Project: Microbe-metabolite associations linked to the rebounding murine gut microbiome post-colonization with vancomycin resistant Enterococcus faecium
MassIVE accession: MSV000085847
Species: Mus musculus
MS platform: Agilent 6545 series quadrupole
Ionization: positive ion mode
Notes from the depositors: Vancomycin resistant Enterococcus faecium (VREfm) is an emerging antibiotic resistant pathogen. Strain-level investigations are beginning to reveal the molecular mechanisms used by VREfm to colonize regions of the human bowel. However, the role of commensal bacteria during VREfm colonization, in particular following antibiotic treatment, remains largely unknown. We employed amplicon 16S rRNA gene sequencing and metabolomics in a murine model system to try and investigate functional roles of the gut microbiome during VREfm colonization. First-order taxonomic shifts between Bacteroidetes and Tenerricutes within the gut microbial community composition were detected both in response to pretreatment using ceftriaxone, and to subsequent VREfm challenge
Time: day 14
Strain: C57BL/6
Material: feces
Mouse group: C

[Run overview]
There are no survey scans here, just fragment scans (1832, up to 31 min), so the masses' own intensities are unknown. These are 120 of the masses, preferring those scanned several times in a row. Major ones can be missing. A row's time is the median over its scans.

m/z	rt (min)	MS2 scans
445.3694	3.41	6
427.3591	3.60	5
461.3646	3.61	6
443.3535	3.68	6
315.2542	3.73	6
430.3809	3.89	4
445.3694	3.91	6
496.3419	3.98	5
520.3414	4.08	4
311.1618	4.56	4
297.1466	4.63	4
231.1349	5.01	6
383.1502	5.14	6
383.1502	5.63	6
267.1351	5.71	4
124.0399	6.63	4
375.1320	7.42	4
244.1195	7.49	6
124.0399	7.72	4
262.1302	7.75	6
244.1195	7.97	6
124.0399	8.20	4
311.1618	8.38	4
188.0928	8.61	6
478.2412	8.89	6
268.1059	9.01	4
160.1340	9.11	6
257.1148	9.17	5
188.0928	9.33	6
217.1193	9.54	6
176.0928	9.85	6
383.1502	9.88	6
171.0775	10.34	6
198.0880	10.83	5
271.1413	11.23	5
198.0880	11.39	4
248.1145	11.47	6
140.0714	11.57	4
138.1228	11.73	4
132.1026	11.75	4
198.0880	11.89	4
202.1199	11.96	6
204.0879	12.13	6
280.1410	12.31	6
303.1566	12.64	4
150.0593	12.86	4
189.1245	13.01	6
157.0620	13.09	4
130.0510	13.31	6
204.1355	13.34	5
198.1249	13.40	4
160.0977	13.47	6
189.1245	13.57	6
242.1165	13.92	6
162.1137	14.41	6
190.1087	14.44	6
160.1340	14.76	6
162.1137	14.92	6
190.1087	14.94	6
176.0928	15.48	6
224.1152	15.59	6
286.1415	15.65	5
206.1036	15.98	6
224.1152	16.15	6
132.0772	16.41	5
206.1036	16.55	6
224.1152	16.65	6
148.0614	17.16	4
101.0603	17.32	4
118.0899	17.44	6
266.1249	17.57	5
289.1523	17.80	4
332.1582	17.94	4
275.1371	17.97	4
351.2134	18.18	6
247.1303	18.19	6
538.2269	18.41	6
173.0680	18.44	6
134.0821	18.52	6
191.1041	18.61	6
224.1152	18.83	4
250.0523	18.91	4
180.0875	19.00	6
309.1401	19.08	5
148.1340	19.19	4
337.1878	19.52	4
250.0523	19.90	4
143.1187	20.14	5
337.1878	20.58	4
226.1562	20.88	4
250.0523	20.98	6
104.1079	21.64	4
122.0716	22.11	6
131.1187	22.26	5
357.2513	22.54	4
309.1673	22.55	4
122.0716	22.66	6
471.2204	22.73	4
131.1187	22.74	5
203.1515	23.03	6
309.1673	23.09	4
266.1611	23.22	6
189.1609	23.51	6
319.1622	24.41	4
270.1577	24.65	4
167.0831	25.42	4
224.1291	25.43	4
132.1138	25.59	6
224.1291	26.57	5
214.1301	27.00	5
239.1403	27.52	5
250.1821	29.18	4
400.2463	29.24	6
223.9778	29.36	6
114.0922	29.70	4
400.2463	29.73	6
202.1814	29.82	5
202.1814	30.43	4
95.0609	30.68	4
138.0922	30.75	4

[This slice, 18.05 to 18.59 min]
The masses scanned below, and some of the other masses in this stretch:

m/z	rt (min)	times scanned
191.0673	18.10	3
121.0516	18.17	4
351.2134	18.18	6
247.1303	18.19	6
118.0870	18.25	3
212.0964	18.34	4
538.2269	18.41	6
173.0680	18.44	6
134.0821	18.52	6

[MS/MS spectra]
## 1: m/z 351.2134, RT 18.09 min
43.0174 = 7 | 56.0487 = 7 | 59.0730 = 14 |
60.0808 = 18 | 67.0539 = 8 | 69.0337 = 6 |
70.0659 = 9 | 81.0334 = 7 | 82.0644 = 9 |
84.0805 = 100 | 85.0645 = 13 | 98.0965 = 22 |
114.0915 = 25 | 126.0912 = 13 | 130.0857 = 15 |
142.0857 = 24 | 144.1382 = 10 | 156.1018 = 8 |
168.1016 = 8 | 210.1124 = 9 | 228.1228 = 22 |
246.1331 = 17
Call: By mass alone: 156.1018 C8H14NO2+, 144.1382 C8H18NO+, 142.0857 C7H12NO2+, 130.0857 C6H12NO2+, 126.0912 C7H12NO+, 114.0915 C6H12NO+, 98.0965 C6H12N+, 85.0645 C5H9O+, 84.0805 C5H10N+, 81.0334 C5H5O+, 69.0337 C4H5O+, 67.0539 C5H7+, 60.0808 C3H10N+, 43.0174 C2H3O+.

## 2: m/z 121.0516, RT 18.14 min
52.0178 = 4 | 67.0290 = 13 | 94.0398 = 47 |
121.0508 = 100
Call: Likely Purine, c1ncc2nc[nH]c2n1 (C5H4N4, [M+H]+). Confidence 0.86.
Peak assignments:
52.0178: C3H2N+ (C2H3N3 lost)
67.0290: C3H3N2+ (C2H2N2 lost)
94.0398: C4H4N3+ (HCN lost)
121.0508: C5H5N4+ precursor
Structure candidates for C5H4N4 [M+H]+, most likely first:
Purine, c1ncc2nc[nH]c2n1, p=86%
none of these, p=14%

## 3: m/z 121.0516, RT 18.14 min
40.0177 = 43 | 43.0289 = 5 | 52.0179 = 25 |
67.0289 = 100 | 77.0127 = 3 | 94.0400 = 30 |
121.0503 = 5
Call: Neutral formula C5H4N4 ([M+H]+); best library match Purine, SMILES c1ncc2nc[nH]c2n1. Belongs to Organoheterocyclic compounds / Imidazopyrimidines.
Peak assignments:
40.0177: C2H2N+ (C3H3N3 lost)
52.0179: C3H2N+ (C2H3N3 lost)
67.0289: C3H3N2+ (C2H2N2 lost)
94.0400: C4H4N3+ (HCN lost)
121.0503: C5H5N4+ precursor

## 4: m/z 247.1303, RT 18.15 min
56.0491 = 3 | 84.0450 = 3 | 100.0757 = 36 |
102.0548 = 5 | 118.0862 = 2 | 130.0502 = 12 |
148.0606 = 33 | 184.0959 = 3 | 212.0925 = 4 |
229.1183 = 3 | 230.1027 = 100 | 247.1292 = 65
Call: Likely 2-(5-aminopentanoylamino)pentanedioic acid, NCCCCC(=O)NC(CCC(=O)O)C(=O)O (C10H18N2O5, [M+H]+). Confidence 0.76. Likely class: Carboxylic acids and derivatives.
Peak assignments:
100.0757: C5H10NO+ (*C(=O)CCCCN)
102.0548: C4H8NO2+ (C6H11NO3 lost)
130.0502: C5H8NO3+ (C5H11NO2 lost)
148.0606: C5H10NO4+ (*NC(CCC(=O)O)C(=O)O)
230.1027: C10H16NO5+ (NH3 lost)
247.1292: C10H19N2O5+ precursor
Structure candidates for C10H18N2O5 [M+H]+, most likely first:
2-(5-aminopentanoylamino)pentanedioic acid, NCCCCC(=O)NC(CCC(=O)O)C(=O)O, p=76%
2-(4-aminopentanoylamino)pentanedioic acid, CC(N)CCC(=O)NC(CCC(=O)O)C(=O)O, p=4%
none of these, p=20%

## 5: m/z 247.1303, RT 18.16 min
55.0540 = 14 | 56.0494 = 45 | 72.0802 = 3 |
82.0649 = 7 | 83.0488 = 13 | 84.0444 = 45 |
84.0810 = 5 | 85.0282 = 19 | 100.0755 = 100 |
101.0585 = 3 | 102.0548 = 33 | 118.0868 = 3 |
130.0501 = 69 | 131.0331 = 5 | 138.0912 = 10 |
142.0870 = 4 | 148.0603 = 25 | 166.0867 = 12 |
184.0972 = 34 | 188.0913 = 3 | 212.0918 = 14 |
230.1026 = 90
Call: Likely 2-(5-aminopentanoylamino)pentanedioic acid, NCCCCC(=O)NC(CCC(=O)O)C(=O)O (C10H18N2O5, [M+H]+). Confidence 0.76. Likely class: Carboxylic acids and derivatives.
Peak assignments:
55.0540: C4H7+ (C6H12N2O5 lost)
56.0494: C3H6N+ (C7H13NO5 lost)
82.0649: C5H8N+ (C5H11NO5 lost)
83.0488: C5H7O+ (C5H12N2O4 lost)
84.0444: C4H6NO+ (C6H13NO4 lost)
84.0810: C5H10N+ (C5H9NO5 lost)
85.0282: C4H5O2+ (C6H14N2O3 lost)
100.0755: C5H10NO+ (*C(=O)CCCCN)
102.0548: C4H8NO2+ (C6H11NO3 lost)
130.0501: C5H8NO3+ (C5H11NO2 lost)
131.0331: C5H7O4+ (*C(CCC(=O)O)C(=O)O)
138.0912: C8H12NO+ (C2H7NO4 lost)
148.0603: C5H10NO4+ (*NC(CCC(=O)O)C(=O)O)
166.0867: C9H12NO2+
184.0972: C9H14NO3+ (CH5NO2 lost)
212.0918: C10H14NO4+ (H2O + NH3 lost)
230.1026: C10H16NO5+ (NH3 lost)
Structure candidates for C10H18N2O5 [M+H]+, most likely first:
2-(5-aminopentanoylamino)pentanedioic acid, NCCCCC(=O)NC(CCC(=O)O)C(=O)O, p=76%
2-(4-aminopentanoylamino)pentanedioic acid, CC(N)CCC(=O)NC(CCC(=O)O)C(=O)O, p=4%
none of these, p=20%

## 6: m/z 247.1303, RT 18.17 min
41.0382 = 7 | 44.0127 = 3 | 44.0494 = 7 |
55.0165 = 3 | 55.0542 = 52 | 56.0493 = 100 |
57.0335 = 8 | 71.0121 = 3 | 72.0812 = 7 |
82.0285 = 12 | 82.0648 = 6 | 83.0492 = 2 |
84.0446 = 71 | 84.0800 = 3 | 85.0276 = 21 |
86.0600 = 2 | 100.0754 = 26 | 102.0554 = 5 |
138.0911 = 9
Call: [M+H]+ of C10H18N2O5; best candidate, uncertain: 2-(5-aminopentanoylamino)pentanedioic acid, NCCCCC(=O)NC(CCC(=O)O)C(=O)O. Confidence 0.67. Likely class: Carboxylic acids and derivatives.
Peak assignments:
41.0382: C3H5+
44.0494: C2H6N+
55.0542: C4H7+ (C6H12N2O5 lost)
56.0493: C3H6N+ (C7H13NO5 lost)
57.0335: C3H5O+ (C7H14N2O4 lost)
72.0812: C4H10N+ (C6H9NO5 lost)
82.0285: C4H4NO+ (C6H15NO4 lost)
82.0648: C5H8N+ (C5H11NO5 lost)
84.0446: C4H6NO+ (C6H13NO4 lost)
85.0276: C4H5O2+ (C6H14N2O3 lost)
100.0754: C5H10NO+ (C5H9NO4 lost)
102.0554: C4H8NO2+ (C6H11NO3 lost)
138.0911: C8H12NO+ (C2H7NO4 lost)
Structure candidates for C10H18N2O5 [M+H]+, most likely first:
2-(5-aminopentanoylamino)pentanedioic acid, NCCCCC(=O)NC(CCC(=O)O)C(=O)O, p=67%
none of these, p=33%

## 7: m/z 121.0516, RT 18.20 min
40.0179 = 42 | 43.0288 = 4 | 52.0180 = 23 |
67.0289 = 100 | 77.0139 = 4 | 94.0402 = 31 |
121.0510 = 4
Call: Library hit: Purine; C5H4N4; [M+H]+; c1ncc2nc[nH]c2n1. Compound class: Organoheterocyclic compounds / Imidazopyrimidines.
Peak assignments:
40.0179: C2H2N+ (C3H3N3 lost)
52.0180: C3H2N+ (C2H3N3 lost)
67.0289: C3H3N2+ (C2H2N2 lost)
94.0402: C4H4N3+ (HCN lost)
121.0510: C5H5N4+ precursor

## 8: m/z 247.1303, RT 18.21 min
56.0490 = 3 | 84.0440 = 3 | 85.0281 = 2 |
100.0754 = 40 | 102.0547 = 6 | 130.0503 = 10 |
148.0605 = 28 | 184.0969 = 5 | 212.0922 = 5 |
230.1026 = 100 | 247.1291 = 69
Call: Likely 2-(5-aminopentanoylamino)pentanedioic acid, NCCCCC(=O)NC(CCC(=O)O)C(=O)O (C10H18N2O5, [M+H]+). Confidence 0.77. Likely class: Carboxylic acids and derivatives.
Peak assignments:
100.0754: C5H10NO+ (*C(=O)CCCCN)
102.0547: C4H8NO2+ (C6H11NO3 lost)
130.0503: C5H8NO3+ (C5H11NO2 lost)
148.0605: C5H10NO4+ (*NC(CCC(=O)O)C(=O)O)
184.0969: C9H14NO3+ (CH5NO2 lost)
212.0922: C10H14NO4+ (H2O + NH3 lost)
230.1026: C10H16NO5+ (NH3 lost)
247.1291: C10H19N2O5+ precursor
Structure candidates for C10H18N2O5 [M+H]+, most likely first:
2-(5-aminopentanoylamino)pentanedioic acid, NCCCCC(=O)NC(CCC(=O)O)C(=O)O, p=77%
2-(4-aminopentanoylamino)pentanedioic acid, CC(N)CCC(=O)NC(CCC(=O)O)C(=O)O, p=4%
none of these, p=19%

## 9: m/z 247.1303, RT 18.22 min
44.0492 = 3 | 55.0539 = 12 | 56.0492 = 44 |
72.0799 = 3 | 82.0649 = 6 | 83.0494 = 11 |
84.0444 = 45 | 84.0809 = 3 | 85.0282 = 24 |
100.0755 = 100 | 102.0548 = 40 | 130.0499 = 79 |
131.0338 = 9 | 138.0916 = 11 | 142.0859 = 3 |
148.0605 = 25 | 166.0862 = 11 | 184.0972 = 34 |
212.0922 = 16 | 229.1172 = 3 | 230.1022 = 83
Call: Likely 2-(5-aminopentanoylamino)pentanedioic acid, NCCCCC(=O)NC(CCC(=O)O)C(=O)O (C10H18N2O5, [M+H]+). Confidence 0.76. Likely class: Carboxylic acids and derivatives.
Peak assignments:
55.0539: C4H7+ (C6H12N2O5 lost)
56.0492: C3H6N+ (C7H13NO5 lost)
82.0649: C5H8N+ (C5H11NO5 lost)
83.0494: C5H7O+ (C5H12N2O4 lost)
84.0444: C4H6NO+ (C6H13NO4 lost)
85.0282: C4H5O2+ (C6H14N2O3 lost)
100.0755: C5H10NO+ (*C(=O)CCCCN)
102.0548: C4H8NO2+ (C6H11NO3 lost)
130.0499: C5H8NO3+ (C5H11NO2 lost)
131.0338: C5H7O4+ (*C(CCC(=O)O)C(=O)O)
138.0916: C8H12NO+ (C2H7NO4 lost)
148.0605: C5H10NO4+ (*NC(CCC(=O)O)C(=O)O)
166.0862: C9H12NO2+
184.0972: C9H14NO3+ (CH5NO2 lost)
212.0922: C10H14NO4+ (H2O + NH3 lost)
230.1022: C10H16NO5+ (NH3 lost)
Structure candidates for C10H18N2O5 [M+H]+, most likely first:
2-(5-aminopentanoylamino)pentanedioic acid, NCCCCC(=O)NC(CCC(=O)O)C(=O)O, p=76%
2-(4-aminopentanoylamino)pentanedioic acid, CC(N)CCC(=O)NC(CCC(=O)O)C(=O)O, p=4%
none of these, p=20%

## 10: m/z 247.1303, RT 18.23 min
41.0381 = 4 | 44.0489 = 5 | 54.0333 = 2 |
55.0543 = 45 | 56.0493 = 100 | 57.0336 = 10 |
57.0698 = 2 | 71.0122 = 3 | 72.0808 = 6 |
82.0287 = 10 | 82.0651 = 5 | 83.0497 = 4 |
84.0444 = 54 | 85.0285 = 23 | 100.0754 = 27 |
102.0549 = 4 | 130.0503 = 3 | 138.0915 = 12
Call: [M+H]+ of C10H18N2O5; best candidate, uncertain: 2-(5-aminopentanoylamino)pentanedioic acid, NCCCCC(=O)NC(CCC(=O)O)C(=O)O. Confidence 0.67. Likely class: Carboxylic acids and derivatives.
Peak assignments:
44.0489: C2H6N+
55.0543: C4H7+ (C6H12N2O5 lost)
56.0493: C3H6N+ (C7H13NO5 lost)
57.0336: C3H5O+ (C7H14N2O4 lost)
72.0808: C4H10N+ (C6H9NO5 lost)
82.0287: C4H4NO+ (C6H15NO4 lost)
82.0651: C5H8N+ (C5H11NO5 lost)
84.0444: C4H6NO+ (C6H13NO4 lost)
85.0285: C4H5O2+ (C6H14N2O3 lost)
100.0754: C5H10NO+ (C5H9NO4 lost)
138.0915: C8H12NO+ (C2H7NO4 lost)
Structure candidates for C10H18N2O5 [M+H]+, most likely first:
2-(5-aminopentanoylamino)pentanedioic acid, NCCCCC(=O)NC(CCC(=O)O)C(=O)O, p=67%
none of these, p=33%

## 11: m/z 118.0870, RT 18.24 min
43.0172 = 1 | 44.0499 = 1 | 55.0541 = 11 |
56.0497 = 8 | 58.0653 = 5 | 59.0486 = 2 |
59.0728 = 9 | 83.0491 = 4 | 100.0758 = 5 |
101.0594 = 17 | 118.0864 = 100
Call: Tentative: 5-aminopentanoate (C5H11NO2, [M+H]+), NCCCCC(=O)O, or a close isomer. The isomer 3-Amino-2,2-dimethylpropanoic acid (CC(C)(CN)C(=O)O) fits about as well. (Organic acids and derivatives / Carboxylic acids and derivatives).
Peak assignments:
55.0541: C4H7+ (CH5NO2 lost)
56.0497: C3H6N+ (C2H6O2 lost)
58.0653: C3H8N+ (C2H4O2 lost)
59.0486: C3H7O+ (C2H5NO lost)
83.0491: C5H7O+ (H2O + NH3 lost)
100.0758: C5H10NO+ (H2O lost)
101.0594: C5H9O2+ (NH3 lost)
118.0864: C5H12NO2+ precursor

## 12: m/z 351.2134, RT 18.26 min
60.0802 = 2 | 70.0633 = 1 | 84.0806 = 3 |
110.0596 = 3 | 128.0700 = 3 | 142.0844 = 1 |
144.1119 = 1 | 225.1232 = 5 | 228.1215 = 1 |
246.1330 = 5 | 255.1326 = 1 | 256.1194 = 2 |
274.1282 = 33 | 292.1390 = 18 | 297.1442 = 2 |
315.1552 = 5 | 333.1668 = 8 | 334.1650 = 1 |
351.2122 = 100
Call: By mass alone: 128.0700 C6H10NO2+, 110.0596 C6H8NO+, 84.0806 C5H10N+, 60.0802 C3H10N+.

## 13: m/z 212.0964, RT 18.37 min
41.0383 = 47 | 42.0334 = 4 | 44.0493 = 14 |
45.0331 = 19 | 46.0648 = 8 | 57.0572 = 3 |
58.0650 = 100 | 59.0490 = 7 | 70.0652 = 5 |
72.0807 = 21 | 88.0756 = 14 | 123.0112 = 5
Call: Likely C[N+](C)(CCO)CCCS(=O)(=O)[O-] (C7H18NO4S, [M]+). Confidence 0.81. Likely class: Organic sulfonic acids and derivatives.
Peak assignments:
41.0383: C3H5+
44.0493: C2H6N+ (C5H12O4S lost)
45.0331: C2H5O+ (C5H13NO3S lost)
46.0648: C2H8N+ (C5H10O4S lost)
58.0650: C3H8N+ dimethyliminium
59.0490: C3H7O+ (C4H11NO3S lost)
70.0652: C4H8N+
72.0807: C4H10N+ (C3H8O4S lost)
88.0756: C4H10NO+ (C3H8O3S lost)
123.0112: C3H7O3S+ (C4H11NO lost)
Structure candidates for C7H17NO4S [M]+, most likely first:
C[N+](C)(CCO)CCCS(=O)(=O)[O-], p=81%
none of these, p=19%

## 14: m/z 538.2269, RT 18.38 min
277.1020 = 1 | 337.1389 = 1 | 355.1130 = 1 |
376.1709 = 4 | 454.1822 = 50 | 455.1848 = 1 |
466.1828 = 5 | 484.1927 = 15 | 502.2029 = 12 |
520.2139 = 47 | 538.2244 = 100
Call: Likely formula C21H35N3O13 ([M+H]+, ion C21H36N3O13+). Confidence 0.81.
Peak assignments:
376.1709: C15H26N3O8+ (C6H10O5 lost)
454.1822: C20H28N3O9+
484.1927: C21H30N3O10+ (3 H2O lost)
502.2029: C21H32N3O11+ (2 H2O lost)
520.2139: C21H34N3O12+ (H2O lost)
538.2244: C21H36N3O13+ precursor
Structure candidates for C21H35N3O13 [M+H]+, most likely first:
CC(C)C(NCC(=O)C(O)C(O)C(O)CO)C(=O)NC(CCC(=O)O)C(=O)NC(CCC(=O)O)C(=O)O (in silico), p=17%
none of these, p=83%

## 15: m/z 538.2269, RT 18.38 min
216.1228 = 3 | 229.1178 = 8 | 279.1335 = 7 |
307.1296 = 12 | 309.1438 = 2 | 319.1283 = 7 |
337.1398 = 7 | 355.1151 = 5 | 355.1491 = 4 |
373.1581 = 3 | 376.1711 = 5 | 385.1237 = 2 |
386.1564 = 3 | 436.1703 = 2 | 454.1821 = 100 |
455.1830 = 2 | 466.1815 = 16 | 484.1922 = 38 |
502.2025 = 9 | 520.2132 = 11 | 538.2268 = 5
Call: Likely formula C21H35N3O13 ([M+H]+, ion C21H36N3O13+). Confidence 0.80.
Peak assignments:
229.1178: C10H17N2O4+
279.1335: C14H19N2O4+
376.1711: C15H26N3O8+ (C6H10O5 lost)
454.1821: C20H28N3O9+
466.1815: C21H28N3O9+
484.1922: C21H30N3O10+ (3 H2O lost)
502.2025: C21H32N3O11+ (2 H2O lost)
520.2132: C21H34N3O12+ (H2O lost)
538.2268: C21H36N3O13+ precursor
Structure candidates for C21H35N3O13 [M+H]+, most likely first:
CC(C)C(NCC(=O)C(O)C(O)C(O)CO)C(=O)NC(CCC(=O)O)C(=O)NC(CCC(=O)O)C(=O)O (in silico), p=17%
none of these, p=83%

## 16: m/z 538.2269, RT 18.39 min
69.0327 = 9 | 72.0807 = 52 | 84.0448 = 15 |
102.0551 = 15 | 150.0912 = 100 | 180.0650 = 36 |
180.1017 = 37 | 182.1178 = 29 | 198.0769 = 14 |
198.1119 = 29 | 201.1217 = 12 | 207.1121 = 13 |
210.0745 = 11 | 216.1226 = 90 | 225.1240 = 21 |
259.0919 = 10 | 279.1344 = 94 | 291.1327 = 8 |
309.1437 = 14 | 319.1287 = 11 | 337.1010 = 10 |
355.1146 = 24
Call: Likely formula C21H35N3O13 ([M+H]+, ion C21H36N3O13+). This scan alone may not settle the call. Confidence 0.75.
Peak assignments:
69.0327: C4H5O+
72.0807: C4H10N+
84.0448: C4H6NO+
102.0551: C4H8NO2+
150.0912: C9H12NO+
180.0650: C9H10NO3+
180.1017: C10H14NO2+
182.1178: C10H16NO2+
198.1119: C10H16NO3+
207.1121: C11H15N2O2+
216.1226: C10H18NO4+
259.0919: C10H15N2O6+
279.1344: C14H19N2O4+
291.1327: C15H19N2O4+
309.1437: C15H21N2O5+
Structure candidates for C21H35N3O13 [M+H]+, most likely first:
CC(C)C(NCC(=O)C(O)C(O)C(O)CO)C(=O)NC(CCC(=O)O)C(=O)NC(CCC(=O)O)C(=O)O (in silico), p=12%
none of these, p=88%

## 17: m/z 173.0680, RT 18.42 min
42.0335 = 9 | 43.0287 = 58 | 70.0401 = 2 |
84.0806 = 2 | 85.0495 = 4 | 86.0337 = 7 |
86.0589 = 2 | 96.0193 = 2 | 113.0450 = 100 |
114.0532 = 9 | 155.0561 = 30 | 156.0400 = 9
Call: Likely formula C5H8N4O3 ([M+H]+, ion C5H9N4O3+). Confidence 0.88.
Peak assignments:
42.0335: C2H4N+ (C3H5N3O3 lost)
155.0561: C5H7N4O2+ (H2O lost)
156.0400: C5H6N3O3+ (NH3 lost)

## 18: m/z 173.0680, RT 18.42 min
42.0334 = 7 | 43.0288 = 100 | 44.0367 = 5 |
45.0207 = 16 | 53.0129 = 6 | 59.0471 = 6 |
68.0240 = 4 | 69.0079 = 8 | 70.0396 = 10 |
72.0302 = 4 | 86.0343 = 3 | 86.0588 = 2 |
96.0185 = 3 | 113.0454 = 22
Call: Likely formula C5H8N4O3 ([M+H]+, ion C5H9N4O3+). This scan alone may not settle the call. Confidence 0.82.
Peak assignments:
42.0334: C2H4N+ (C3H5N3O3 lost)
53.0129: C2HN2+ (C3H8N2O3 lost)
69.0079: C2HN2O+ (C3H8N2O2 lost)

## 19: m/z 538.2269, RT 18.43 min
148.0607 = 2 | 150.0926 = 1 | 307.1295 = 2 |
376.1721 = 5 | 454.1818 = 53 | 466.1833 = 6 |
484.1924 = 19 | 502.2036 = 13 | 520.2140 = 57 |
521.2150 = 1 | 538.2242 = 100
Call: Likely formula C21H35N3O13 ([M+H]+, ion C21H36N3O13+). Confidence 0.81.
Peak assignments:
454.1818: C20H28N3O9+
484.1924: C21H30N3O10+ (3 H2O lost)
502.2036: C21H32N3O11+ (2 H2O lost)
520.2140: C21H34N3O12+ (H2O lost)
538.2242: C21H36N3O13+ precursor
Structure candidates for C21H35N3O13 [M+H]+, most likely first:
CC(C)C(NCC(=O)C(O)C(O)C(O)CO)C(=O)NC(CCC(=O)O)C(=O)NC(CCC(=O)O)C(=O)O (in silico), p=17%
none of these, p=83%

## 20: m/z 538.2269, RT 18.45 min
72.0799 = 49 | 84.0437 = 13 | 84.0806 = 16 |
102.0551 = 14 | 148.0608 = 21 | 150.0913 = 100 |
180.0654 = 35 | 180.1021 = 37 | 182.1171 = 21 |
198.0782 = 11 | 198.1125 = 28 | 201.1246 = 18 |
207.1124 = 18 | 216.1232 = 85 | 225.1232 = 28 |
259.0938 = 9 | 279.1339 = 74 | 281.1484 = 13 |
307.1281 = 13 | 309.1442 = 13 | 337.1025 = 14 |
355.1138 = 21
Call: Likely formula C21H35N3O13 ([M+H]+, ion C21H36N3O13+). This scan alone may not settle the call. Confidence 0.75.
Peak assignments:
72.0799: C4H10N+
84.0437: C4H6NO+
84.0806: C5H10N+
102.0551: C4H8NO2+
148.0608: C5H10NO4+
150.0913: C9H12NO+
180.0654: C9H10NO3+
180.1021: C10H14NO2+
182.1171: C10H16NO2+
198.0782: C12H10N2O+•
198.1125: C10H16NO3+
207.1124: C11H15N2O2+
216.1232: C10H18NO4+
225.1232: C11H17N2O3+
279.1339: C14H19N2O4+
281.1484: C14H21N2O4+
309.1442: C15H21N2O5+
Structure candidates for C21H35N3O13 [M+H]+, most likely first:
CC(C)C(NCC(=O)C(O)C(O)C(O)CO)C(=O)NC(CCC(=O)O)C(=O)NC(CCC(=O)O)C(=O)O (in silico), p=12%
none of these, p=88%

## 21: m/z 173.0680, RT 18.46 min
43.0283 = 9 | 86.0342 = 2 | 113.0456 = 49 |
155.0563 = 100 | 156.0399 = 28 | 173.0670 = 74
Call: Likely formula C5H8N4O3 ([M+H]+, ion C5H9N4O3+). Confidence 0.89.
Peak assignments:
155.0563: C5H7N4O2+ (H2O lost)
156.0399: C5H6N3O3+ (NH3 lost)
173.0670: C5H9N4O3+ precursor

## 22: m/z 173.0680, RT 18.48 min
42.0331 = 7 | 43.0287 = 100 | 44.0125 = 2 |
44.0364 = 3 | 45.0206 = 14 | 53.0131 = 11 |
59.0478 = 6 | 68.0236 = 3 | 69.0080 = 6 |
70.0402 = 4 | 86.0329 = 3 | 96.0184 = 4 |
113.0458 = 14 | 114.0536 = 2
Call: Likely formula C5H8N4O3 ([M+H]+, ion C5H9N4O3+). This scan alone may not settle the call. Confidence 0.82.
Peak assignments:
42.0331: C2H4N+ (C3H5N3O3 lost)
53.0131: C2HN2+ (C3H8N2O3 lost)
69.0080: C2HN2O+ (C3H8N2O2 lost)

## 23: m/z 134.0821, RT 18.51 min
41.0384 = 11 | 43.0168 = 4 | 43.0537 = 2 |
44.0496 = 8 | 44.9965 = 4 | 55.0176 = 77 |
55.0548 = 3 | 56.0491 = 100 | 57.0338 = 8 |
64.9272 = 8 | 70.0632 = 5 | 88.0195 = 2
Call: [M+H]+ of C5H11NO3; best candidate, uncertain: 5-amino-4-hydroxypentanoic acid, NCC(O)CCC(=O)O. Confidence 0.50. Likely class: Carboxylic acids and derivatives.
Peak assignments:
41.0384: C3H5+ (C2H7NO3 lost)
44.0496: C2H6N+ (C3H6O3 lost)
44.9965: CHO2+ (C4H11NO lost)
55.0176: C3H3O+
56.0491: C3H6N+ (C2H6O3 lost)
57.0338: C3H5O+ (C2H7NO2 lost)
Structure candidates for C5H11NO3 [M+H]+, most likely first:
5-amino-4-hydroxypentanoic acid, NCC(O)CCC(=O)O, p=50%
5-amino-5-hydroxypentanoic acid, NC(O)CCCC(=O)O, p=21%
4-amino-4-hydroxy-3-methylbutanoic acid, CC(CC(=O)O)C(N)O, p=4%
none of these, p=25%

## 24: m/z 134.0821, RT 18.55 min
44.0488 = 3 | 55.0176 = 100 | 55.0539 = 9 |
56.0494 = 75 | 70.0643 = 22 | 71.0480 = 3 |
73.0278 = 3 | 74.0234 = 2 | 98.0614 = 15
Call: [M+H]+ of C5H11NO3; best candidate, uncertain: 5-amino-4-hydroxypentanoic acid, NCC(O)CCC(=O)O. Confidence 0.52. Likely class: Carboxylic acids and derivatives.
Peak assignments:
55.0176: C3H3O+
55.0539: C4H7+ (CH5NO3 lost)
56.0494: C3H6N+ (C2H6O3 lost)
70.0643: C4H8N+ (CH2O2 + H2O lost)
Structure candidates for C5H11NO3 [M+H]+, most likely first:
5-amino-4-hydroxypentanoic acid, NCC(O)CCC(=O)O, p=52%
5-amino-5-hydroxypentanoic acid, NC(O)CCCC(=O)O, p=21%
4-amino-4-hydroxy-3-methylbutanoic acid, CC(CC(=O)O)C(N)O, p=4%
none of these, p=23%

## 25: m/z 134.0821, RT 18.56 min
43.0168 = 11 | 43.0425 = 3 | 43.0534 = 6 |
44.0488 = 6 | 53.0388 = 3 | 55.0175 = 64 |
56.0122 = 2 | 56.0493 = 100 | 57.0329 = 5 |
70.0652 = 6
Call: [M+H]+ of C5H11NO3; best candidate, uncertain: 5-amino-4-hydroxypentanoic acid, NCC(O)CCC(=O)O. Confidence 0.51. Likely class: Carboxylic acids and derivatives.
Peak assignments:
43.0168: C2H3O+ (C3H9NO2 lost)
43.0534: C3H7+ (C2H5NO3 lost)
44.0488: C2H6N+ (C3H6O3 lost)
55.0175: C3H3O+
56.0493: C3H6N+ (C2H6O3 lost)
57.0329: C3H5O+ (C2H7NO2 lost)
70.0652: C4H8N+ (CH2O2 + H2O lost)
Structure candidates for C5H11NO3 [M+H]+, most likely first:
5-amino-4-hydroxypentanoic acid, NCC(O)CCC(=O)O, p=51%
5-amino-5-hydroxypentanoic acid, NC(O)CCCC(=O)O, p=21%
4-amino-4-hydroxy-3-methylbutanoic acid, CC(CC(=O)O)C(N)O, p=4%
none of these, p=24%

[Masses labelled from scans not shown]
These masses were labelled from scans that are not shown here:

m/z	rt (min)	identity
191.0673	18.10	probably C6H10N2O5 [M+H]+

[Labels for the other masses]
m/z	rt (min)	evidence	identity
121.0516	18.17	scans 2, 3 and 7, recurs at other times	likely Purine, C5H4N4 [M+H]+ (perhaps background, or a peak's tail)
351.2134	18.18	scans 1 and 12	unassigned
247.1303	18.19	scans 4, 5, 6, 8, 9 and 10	likely 2-(5-aminopentanoylamino)pentanedioic acid, C10H18N2O5 [M+H]+
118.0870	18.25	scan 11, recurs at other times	tentatively 5-aminopentanoate or an isomer, C5H11NO2 [M+H]+ (perhaps background, or a peak's tail)
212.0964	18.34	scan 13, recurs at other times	likely C[N+](C)(CCO)CCCS(=O)(=O)[O-], C7H18NO4S [M]+, usually a lab contaminant (perhaps background, or a peak's tail)
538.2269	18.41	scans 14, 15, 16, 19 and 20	probably C21H35N3O13 [M+H]+
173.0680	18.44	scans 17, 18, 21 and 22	probably C5H8N4O3 [M+H]+
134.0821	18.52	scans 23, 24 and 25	tentatively 5-amino-4-hydroxypentanoic acid, C5H11NO3 [M+H]+